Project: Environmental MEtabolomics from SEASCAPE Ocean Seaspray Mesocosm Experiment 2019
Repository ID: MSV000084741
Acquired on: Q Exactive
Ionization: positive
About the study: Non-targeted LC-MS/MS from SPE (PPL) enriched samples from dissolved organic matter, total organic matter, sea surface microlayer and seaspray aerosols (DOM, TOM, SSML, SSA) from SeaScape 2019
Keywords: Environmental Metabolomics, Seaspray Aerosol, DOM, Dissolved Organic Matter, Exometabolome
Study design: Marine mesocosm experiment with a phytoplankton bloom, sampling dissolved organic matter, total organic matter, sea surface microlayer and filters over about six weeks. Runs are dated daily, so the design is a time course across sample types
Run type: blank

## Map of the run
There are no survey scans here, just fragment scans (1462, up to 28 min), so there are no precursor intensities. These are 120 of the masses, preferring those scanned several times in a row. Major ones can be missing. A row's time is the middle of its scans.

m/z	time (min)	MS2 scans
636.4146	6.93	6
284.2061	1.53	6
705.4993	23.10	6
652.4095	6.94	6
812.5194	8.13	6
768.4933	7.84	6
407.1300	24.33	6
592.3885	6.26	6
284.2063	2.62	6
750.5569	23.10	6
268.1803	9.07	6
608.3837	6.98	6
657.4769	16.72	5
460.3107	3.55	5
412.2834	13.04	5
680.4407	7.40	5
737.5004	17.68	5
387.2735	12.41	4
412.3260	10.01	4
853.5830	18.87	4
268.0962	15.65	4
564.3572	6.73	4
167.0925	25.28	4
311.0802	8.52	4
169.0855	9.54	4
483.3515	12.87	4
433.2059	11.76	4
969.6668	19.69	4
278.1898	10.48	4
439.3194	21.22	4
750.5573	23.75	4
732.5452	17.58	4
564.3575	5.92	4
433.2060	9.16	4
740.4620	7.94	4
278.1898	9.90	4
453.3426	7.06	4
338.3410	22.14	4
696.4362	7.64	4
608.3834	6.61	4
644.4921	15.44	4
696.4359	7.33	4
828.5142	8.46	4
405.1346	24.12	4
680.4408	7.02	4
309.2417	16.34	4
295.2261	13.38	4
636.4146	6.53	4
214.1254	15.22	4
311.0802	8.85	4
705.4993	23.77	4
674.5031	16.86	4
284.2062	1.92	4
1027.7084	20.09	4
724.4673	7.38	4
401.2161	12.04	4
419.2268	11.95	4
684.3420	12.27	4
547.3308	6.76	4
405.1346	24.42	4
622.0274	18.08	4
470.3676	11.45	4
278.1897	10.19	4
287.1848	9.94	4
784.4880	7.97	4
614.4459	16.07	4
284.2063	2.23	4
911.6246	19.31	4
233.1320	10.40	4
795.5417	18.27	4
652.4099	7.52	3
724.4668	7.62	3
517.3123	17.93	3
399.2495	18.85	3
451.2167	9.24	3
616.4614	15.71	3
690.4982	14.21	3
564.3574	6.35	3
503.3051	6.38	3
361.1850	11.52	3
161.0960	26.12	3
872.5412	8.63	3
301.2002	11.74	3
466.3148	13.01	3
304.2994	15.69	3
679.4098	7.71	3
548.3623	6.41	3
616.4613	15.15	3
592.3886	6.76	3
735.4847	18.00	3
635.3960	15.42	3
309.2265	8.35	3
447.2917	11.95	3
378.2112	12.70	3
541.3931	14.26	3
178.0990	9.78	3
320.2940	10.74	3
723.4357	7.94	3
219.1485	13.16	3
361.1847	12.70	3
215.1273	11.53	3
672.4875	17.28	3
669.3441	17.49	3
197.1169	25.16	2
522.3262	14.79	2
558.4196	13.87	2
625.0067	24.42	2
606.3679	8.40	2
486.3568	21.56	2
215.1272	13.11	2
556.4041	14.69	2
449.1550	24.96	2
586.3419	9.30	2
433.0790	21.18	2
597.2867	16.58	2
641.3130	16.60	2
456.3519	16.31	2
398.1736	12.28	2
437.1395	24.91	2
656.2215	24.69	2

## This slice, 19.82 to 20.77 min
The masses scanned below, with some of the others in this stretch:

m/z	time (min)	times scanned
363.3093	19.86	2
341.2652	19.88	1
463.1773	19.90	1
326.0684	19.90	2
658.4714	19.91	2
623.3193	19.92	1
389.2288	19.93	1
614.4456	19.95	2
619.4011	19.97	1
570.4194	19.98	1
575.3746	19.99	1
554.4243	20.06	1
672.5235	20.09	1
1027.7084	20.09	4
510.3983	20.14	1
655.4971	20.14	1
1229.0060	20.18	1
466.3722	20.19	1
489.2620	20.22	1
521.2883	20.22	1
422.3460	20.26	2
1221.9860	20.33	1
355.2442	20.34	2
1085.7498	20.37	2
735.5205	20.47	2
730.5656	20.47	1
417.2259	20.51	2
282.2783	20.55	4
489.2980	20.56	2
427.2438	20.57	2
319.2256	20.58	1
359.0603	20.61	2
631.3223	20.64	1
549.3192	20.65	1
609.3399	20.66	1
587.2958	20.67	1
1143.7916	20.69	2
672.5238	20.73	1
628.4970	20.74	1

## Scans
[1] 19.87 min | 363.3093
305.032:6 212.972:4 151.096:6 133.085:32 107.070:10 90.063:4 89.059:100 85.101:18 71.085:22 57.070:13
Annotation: Peaks explained: 85.101 C6H13+, 71.085 C5H11+, 57.070 C4H9+. C20H42O5, [M+H]+: 3,6,9,12-Tetraoxatetracosan-1-ol or an isomer (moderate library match). CCCCCCCCCCCCOCCOCCOCCOCCO Chain, branch and double-bond positions are not determined.

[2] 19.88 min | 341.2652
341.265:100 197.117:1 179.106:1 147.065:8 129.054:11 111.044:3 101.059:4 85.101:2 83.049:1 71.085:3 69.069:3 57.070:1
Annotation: Fragments with one fitting formula: 129.054 C6H9O3+, 111.044 C6H7O2+, 101.059 C5H9O2+, 71.085 C5H11+, 69.069 C5H9+. Ranked ion formulas (unconfirmed): C18H38NaO4+ 0.28.

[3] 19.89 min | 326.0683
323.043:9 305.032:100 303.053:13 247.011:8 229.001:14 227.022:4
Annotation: Likely metal adduct ion. Estimated probability 0.53.

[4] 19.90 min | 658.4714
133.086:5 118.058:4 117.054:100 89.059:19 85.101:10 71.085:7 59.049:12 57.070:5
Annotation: Fragment formulas: 117.054 C5H9O3+, 89.059 C4H9O2+, 85.101 C6H13+, 59.049 C3H7O+. C32H68NO12+; most likely C32H64O12 as [M+NH4]+. No structure assigned. Estimated probability 0.99. Class: Carboxylic acids and derivatives.
Structure candidates for C32H64O12 [M+NH4]+, most likely first: CCCCCCCCCCCOCCOCCOCCOCCOCCOCCOCCOCCOCCOCC(=O)OC (in silico) 0.21; other 0.79

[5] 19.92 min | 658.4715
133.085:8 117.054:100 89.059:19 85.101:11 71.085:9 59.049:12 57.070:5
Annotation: Fragments: 117.054 C5H9O3+, 89.059 C4H9O2+, 85.101 C6H13+, 59.049 C3H7O+. C32H68NO12+; most likely C32H64O12 as [M+NH4]+. No structure assigned. Estimated probability 0.99. Class: Carboxylic acids and derivatives.
Structure candidates for C32H64O12 [M+NH4]+, most likely first: CCCCCCCCCCCOCCOCCOCCOCCOCCOCCOCCOCCOCCOCC(=O)OC (in silico) 0.21; other 0.79

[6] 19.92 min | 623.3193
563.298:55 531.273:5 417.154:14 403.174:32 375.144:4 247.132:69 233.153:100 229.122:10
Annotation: Precursor loses C2H4O2 to 563.298. Ranked ion formulas (unconfirmed): C36H47O9+ 0.83. The first would be C36H46O9 as [M+H]+. Assuming C36H47O9+: fragment formulas: 247.132 C15H19O3+, 233.153 C15H21O2+.

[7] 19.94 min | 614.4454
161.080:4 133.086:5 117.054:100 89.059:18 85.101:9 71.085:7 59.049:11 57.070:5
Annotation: Assigned product ions: 117.054 C5H9O3+, 89.059 C4H9O2+. C30H64NO11+; most likely C30H60O11 as [M+NH4]+. No structure assigned. Estimated probability 0.99. Class: Carboxylic acids and derivatives.
Structure candidates for C30H60O11 [M+NH4]+, most likely first: CCCCCCCCCCCOCCOCCOCCOCCOCCOCCOCCOCCOCC(=O)OC (in silico) 0.20; CCCCCCCCCCOCCOCCOCCOCCOCCOCCOCCOCCOCCC(=O)OC 0.04; other 0.76

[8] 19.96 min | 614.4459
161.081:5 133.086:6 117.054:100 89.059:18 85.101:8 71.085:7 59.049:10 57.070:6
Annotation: Peaks explained: 117.054 C5H9O3+, 89.059 C4H9O2+. C30H64NO11+; most likely C30H60O11 as [M+NH4]+. No structure assigned. Estimated probability 0.99. Class: Carboxylic acids and derivatives.
Structure candidates for C30H60O11 [M+NH4]+, most likely first: CCCCCCCCCCCOCCOCCOCCOCCOCCOCCOCCOCCOCC(=O)OC (in silico) 0.20; CCCCCCCCCCOCCOCCOCCOCCOCCOCCOCCOCCOCCC(=O)OC 0.04; other 0.76

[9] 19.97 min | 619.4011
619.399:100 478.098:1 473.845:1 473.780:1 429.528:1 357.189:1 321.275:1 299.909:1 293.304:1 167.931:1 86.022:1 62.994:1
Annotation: Comes out with scan 7, and together they fit one molecule, C30H60O11, as [M+NH4]+ there and [M+Na]+ here. The ion is then C30H60NaO11+.

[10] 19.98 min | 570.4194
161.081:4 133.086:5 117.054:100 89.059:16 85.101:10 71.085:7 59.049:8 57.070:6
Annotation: Fragment formulas: 117.054 C5H9O3+, 89.059 C4H9O2+, 85.101 C6H13+, 59.049 C3H7O+. C28H60NO10+; most likely C28H56O10 as [M+NH4]+. No structure assigned. Estimated probability 0.99. Class: Carboxylic acids and derivatives.
Structure candidates for C28H56O10 [M+NH4]+, most likely first: CCCCCCCCCCCOCCOCCOCCOCCOCCOCCOCCOCC(=O)OC (in silico) 0.19; CCCCCCCCCCOCCOCCOCCOCCOCCOCCOCCOCCC(=O)OC 0.06; other 0.75

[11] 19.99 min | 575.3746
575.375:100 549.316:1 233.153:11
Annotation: Appears at about the same time as scan 10, and together they fit one molecule, C28H56O10, as [M+NH4]+ there and [M+Na]+ here. The ion is then C28H56NaO10+.

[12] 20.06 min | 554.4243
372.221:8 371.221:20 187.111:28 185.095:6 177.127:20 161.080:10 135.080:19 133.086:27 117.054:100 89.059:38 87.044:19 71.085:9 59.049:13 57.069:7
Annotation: Assigned ions: 117.054 C5H9O3+, 89.059 C4H9O2+. C28H60NO9+; most likely C28H56O9 as [M+NH4]+. No structure assigned. Estimated probability 0.91. Class: Carboxylic acids and derivatives.
Structure candidates for C28H56O9 [M+NH4]+, most likely first: CCCCCCCCCCCCCOCCOCCOCCOCCOCCOCCOCC(=O)OC 0.41; CCCCCCCCCCCCOCCOCCOCCOCCOCCOCCOCCC(=O)OC 0.05; other 0.54

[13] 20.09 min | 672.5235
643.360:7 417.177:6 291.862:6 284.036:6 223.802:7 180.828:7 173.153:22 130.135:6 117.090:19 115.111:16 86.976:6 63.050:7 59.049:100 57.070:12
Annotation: Fragment formulas: 173.153 C10H21O2+, 117.090 C6H13O2+, 59.049 C3H7O+. C34H74NO11+; most likely C34H70O11 as [M+NH4]+. No structure assigned. Estimated probability 0.92. Class: Organooxygen compounds.
Structure candidates for C34H70O11 [M+NH4]+, most likely first: CCCCOC(C)COC(C)COC(C)COC(C)COC(C)COC(C)COC(C)COC(C)COC(C)COC(C)CO 0.20; CCCCOCC(C)OCC(C)OCC(C)OCC(C)OCC(C)OCC(C)OCC(C)OCC(C)OCC(C)OCC(C)O (in silico) 0.18; other 0.62

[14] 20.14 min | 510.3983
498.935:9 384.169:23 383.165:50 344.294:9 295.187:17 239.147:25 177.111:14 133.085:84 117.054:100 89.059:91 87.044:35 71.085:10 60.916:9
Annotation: Assigned ions: 133.085 C6H13O3+, 117.054 C5H9O3+, 89.059 C4H9O2+. C26H56NO8+; most likely C26H52O8 as [M+NH4]+. No structure assigned. Estimated probability 0.96.
Structure candidates for C26H52O8 [M+NH4]+, most likely first: CCCCCCCCCCCCCOCCOCCOCCOCCOCCOCC(=O)OC 0.49; CCCCCCCCCCCCOCCOCCOCCOCCOCCOCCC(=O)OC 0.13; CCCCCCCCCCCCCOCCOCCOCCOCCOCCOCCC(=O)O 0.05; other 0.33

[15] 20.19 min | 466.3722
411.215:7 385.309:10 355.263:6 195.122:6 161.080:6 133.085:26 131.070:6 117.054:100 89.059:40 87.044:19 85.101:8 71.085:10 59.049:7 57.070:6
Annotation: Fragment formulas: 117.054 C5H9O3+, 87.044 C4H7O2+. [M+NH4]+ of C24H48O7; a weak lead is CCCCCCCCCCCCCOCCOCCOCCOCCOCC(=O)OC or something close to it. Estimated probability 0.55. Class: Carboxylic acids and derivatives.

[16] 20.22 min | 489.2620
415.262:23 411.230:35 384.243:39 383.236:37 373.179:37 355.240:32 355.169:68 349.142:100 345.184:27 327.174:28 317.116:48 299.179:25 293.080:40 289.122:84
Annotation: Precursor loses C2H2O3 to 415.262. Ranked ion formulas (unconfirmed): C31H37O5+ 0.77; C23H41N2O7S+ 0.23. Assuming C31H37O5+: fragments: 349.142 C22H21O4+, 289.122 C20H17O2+.

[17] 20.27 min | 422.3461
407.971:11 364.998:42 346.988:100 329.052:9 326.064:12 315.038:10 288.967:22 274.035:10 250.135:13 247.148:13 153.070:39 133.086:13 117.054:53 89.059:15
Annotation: C22H48NO6+; most likely C22H44O6 as [M+NH4]+. No structure assigned. Some main peaks are unassigned, so the spectrum may be mixed.

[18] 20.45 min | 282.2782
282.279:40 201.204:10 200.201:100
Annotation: C18H36NO+; most likely C18H35NO as [M+H]+. No structure assigned. Estimated probability 0.99.
Structure candidates for C18H35NO [M+H]+, most likely first: N-cyclohexyldodecanamide, CCCCCCCCCCCC(=O)NC1CCCCC1 0.46; other 0.54

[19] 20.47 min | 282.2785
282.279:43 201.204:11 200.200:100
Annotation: C18H36NO+; most likely C18H35NO as [M+H]+. No structure assigned. Estimated probability 0.99.
Structure candidates for C18H35NO [M+H]+, most likely first: N-cyclohexyldodecanamide, CCCCCCCCCCCC(=O)NC1CCCCC1 0.46; other 0.54

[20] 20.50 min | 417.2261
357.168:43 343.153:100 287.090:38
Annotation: Fragments: 357.168 C21H25O5+, 343.153 C20H23O5+, 287.090 C16H15O5+. The ion is C24H33O6+. Estimated probability 0.99.

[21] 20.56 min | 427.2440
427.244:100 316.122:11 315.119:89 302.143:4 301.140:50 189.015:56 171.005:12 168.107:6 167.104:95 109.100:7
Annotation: Peaks explained: 315.119 C16H20NaO5+, 167.104 C8H16NaO2+. C24H36NaO5+; most likely C24H36O5 as [M+Na]+. No structure assigned. Estimated probability 0.98. Class: Benzene and substituted derivatives.
Structure candidates for C24H36O5 [M+Na]+, most likely first: CCCCC(CC)COC(=O)c1ccccc1C(=O)OCC(CC)CCC(C)=O (in silico) 0.08; 2-O-octanoyl 1-O-octyl benzene-1,2-dicarboxylate, CCCCCCCCOC(=O)c1ccccc1C(=O)OC(=O)CCCCCCC 0.05; other 0.87

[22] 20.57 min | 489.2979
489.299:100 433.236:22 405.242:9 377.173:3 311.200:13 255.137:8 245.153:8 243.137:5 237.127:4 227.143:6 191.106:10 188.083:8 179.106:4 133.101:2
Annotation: Precursor loses C4H8 to 433.236. Fragment formulas: 433.236 C28H33O4+, 405.242 C27H33O3+, 311.200 C21H27O2+, 255.137 C17H19O2+, 245.153 C16H21O2+, 191.106 C12H15O2+. Best ion formula, uncertain: C32H41O4+. Estimated probability 0.67.

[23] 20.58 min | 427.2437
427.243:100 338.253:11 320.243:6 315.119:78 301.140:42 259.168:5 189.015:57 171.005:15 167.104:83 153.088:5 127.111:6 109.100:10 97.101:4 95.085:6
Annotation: Assigned product ions: 315.119 C16H20NaO5+, 301.140 C16H22NaO4+, 189.015 C8H6NaO4+, 167.104 C8H16NaO2+. C24H36NaO5+; most likely C24H36O5 as [M+Na]+. No structure assigned. Estimated probability 0.98. Class: Benzene and substituted derivatives.
Structure candidates for C24H36O5 [M+Na]+, most likely first: CCCCC(CC)COC(=O)c1ccccc1C(=O)OCC(CC)CCC(C)=O (in silico) 0.08; 2-O-octanoyl 1-O-octyl benzene-1,2-dicarboxylate, CCCCCCCCOC(=O)c1ccccc1C(=O)OC(=O)CCCCCCC 0.05; other 0.87

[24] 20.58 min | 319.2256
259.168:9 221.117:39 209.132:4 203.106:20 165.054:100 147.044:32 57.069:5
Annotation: Fragments: 221.117 C13H17O3+, 165.054 C9H9O3+. The ion is C20H31O3+. Estimated probability 1.00. Class: Cinnamic acids and derivatives.

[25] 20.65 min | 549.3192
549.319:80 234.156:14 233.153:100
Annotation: Ranked ion formulas (unconfirmed): C26H49N2O8S+ 0.27.

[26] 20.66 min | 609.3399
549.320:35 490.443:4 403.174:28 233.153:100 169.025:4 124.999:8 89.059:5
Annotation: Precursor loses C2H4O2 to 549.320. Best ion formula, uncertain: C36H49O8+. This ion alone may not settle the call. Estimated probability 0.58.

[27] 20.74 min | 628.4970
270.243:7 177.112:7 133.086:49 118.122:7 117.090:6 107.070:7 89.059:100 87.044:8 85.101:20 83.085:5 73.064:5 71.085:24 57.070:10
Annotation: Peaks explained: 133.086 C6H13O3+, 89.059 C4H9O2+, 85.101 C6H13+, 71.085 C5H11+. The ion is C32H70NO10+. Estimated probability 0.99. Class: Organooxygen compounds.

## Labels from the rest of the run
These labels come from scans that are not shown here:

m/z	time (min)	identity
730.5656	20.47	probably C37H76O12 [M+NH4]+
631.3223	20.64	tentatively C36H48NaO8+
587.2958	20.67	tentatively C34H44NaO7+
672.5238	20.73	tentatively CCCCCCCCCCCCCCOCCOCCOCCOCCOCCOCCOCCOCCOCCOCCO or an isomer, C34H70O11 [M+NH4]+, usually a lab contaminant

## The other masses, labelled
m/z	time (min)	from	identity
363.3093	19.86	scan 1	tentatively 3,6,9,12-Tetraoxatetracosan-1-ol or an isomer, C20H42O5 [M+H]+, usually a lab contaminant
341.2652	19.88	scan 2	unknown
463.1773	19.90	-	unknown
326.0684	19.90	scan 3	probably a metal adduct ion
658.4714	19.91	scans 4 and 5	probably C32H64O12 [M+NH4]+
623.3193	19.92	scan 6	unknown
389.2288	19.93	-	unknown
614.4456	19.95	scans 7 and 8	probably C30H60O11 [M+NH4]+
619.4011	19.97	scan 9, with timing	probably [M+Na]+ of the molecule that gives 614.4456 (C30H60O11)
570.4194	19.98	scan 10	probably C28H56O10 [M+NH4]+
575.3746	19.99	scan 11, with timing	probably [M+Na]+ of the molecule that gives 570.4194 (C28H56O10)
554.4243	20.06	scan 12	probably C28H56O9 [M+NH4]+
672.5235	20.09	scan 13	probably C34H70O11 [M+NH4]+
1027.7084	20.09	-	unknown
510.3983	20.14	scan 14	probably C26H52O8 [M+NH4]+
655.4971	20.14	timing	probably [M+H]+ of the molecule that gives 672.5235 (C34H70O11)
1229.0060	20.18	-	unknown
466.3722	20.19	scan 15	tentatively CCCCCCCCCCCCCOCCOCCOCCOCCOCC(=O)OC or an isomer, C24H48O7 [M+NH4]+, usually a lab contaminant
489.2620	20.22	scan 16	unknown
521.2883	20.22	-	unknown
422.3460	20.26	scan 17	probably C22H44O6 [M+NH4]+ (the spectrum may be mixed)
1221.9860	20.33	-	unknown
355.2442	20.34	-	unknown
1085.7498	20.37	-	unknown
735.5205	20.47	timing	probably [M+Na]+ of the molecule that gives 730.5656 (C37H76O12)
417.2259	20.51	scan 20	C24H33O6+
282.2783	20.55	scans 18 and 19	probably C18H35NO [M+H]+
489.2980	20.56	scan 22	tentatively C32H41O4+
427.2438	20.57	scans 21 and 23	probably C24H36O5 [M+Na]+
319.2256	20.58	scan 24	C20H31O3+
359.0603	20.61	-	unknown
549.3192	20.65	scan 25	unknown
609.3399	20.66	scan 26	tentatively C36H49O8+
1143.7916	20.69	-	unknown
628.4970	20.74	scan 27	C32H70NO10+

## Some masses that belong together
- At 19.95 min, 2 masses probably come from one molecule, C30H60O11: 614.4456 [M+NH4]+ and 619.4011 [M+Na]+.
- At 19.98 min, 2 masses probably come from one molecule, C28H56O10: 570.4194 [M+NH4]+ and 575.3746 [M+Na]+.
- At 20.09 min, 2 masses probably come from one molecule, C34H70O11: 672.5235 [M+NH4]+ and 655.4971 [M+H]+.
- At 20.47 min, 2 masses probably come from one molecule, C37H76O12: 730.5656 [M+NH4]+ and 735.5205 [M+Na]+.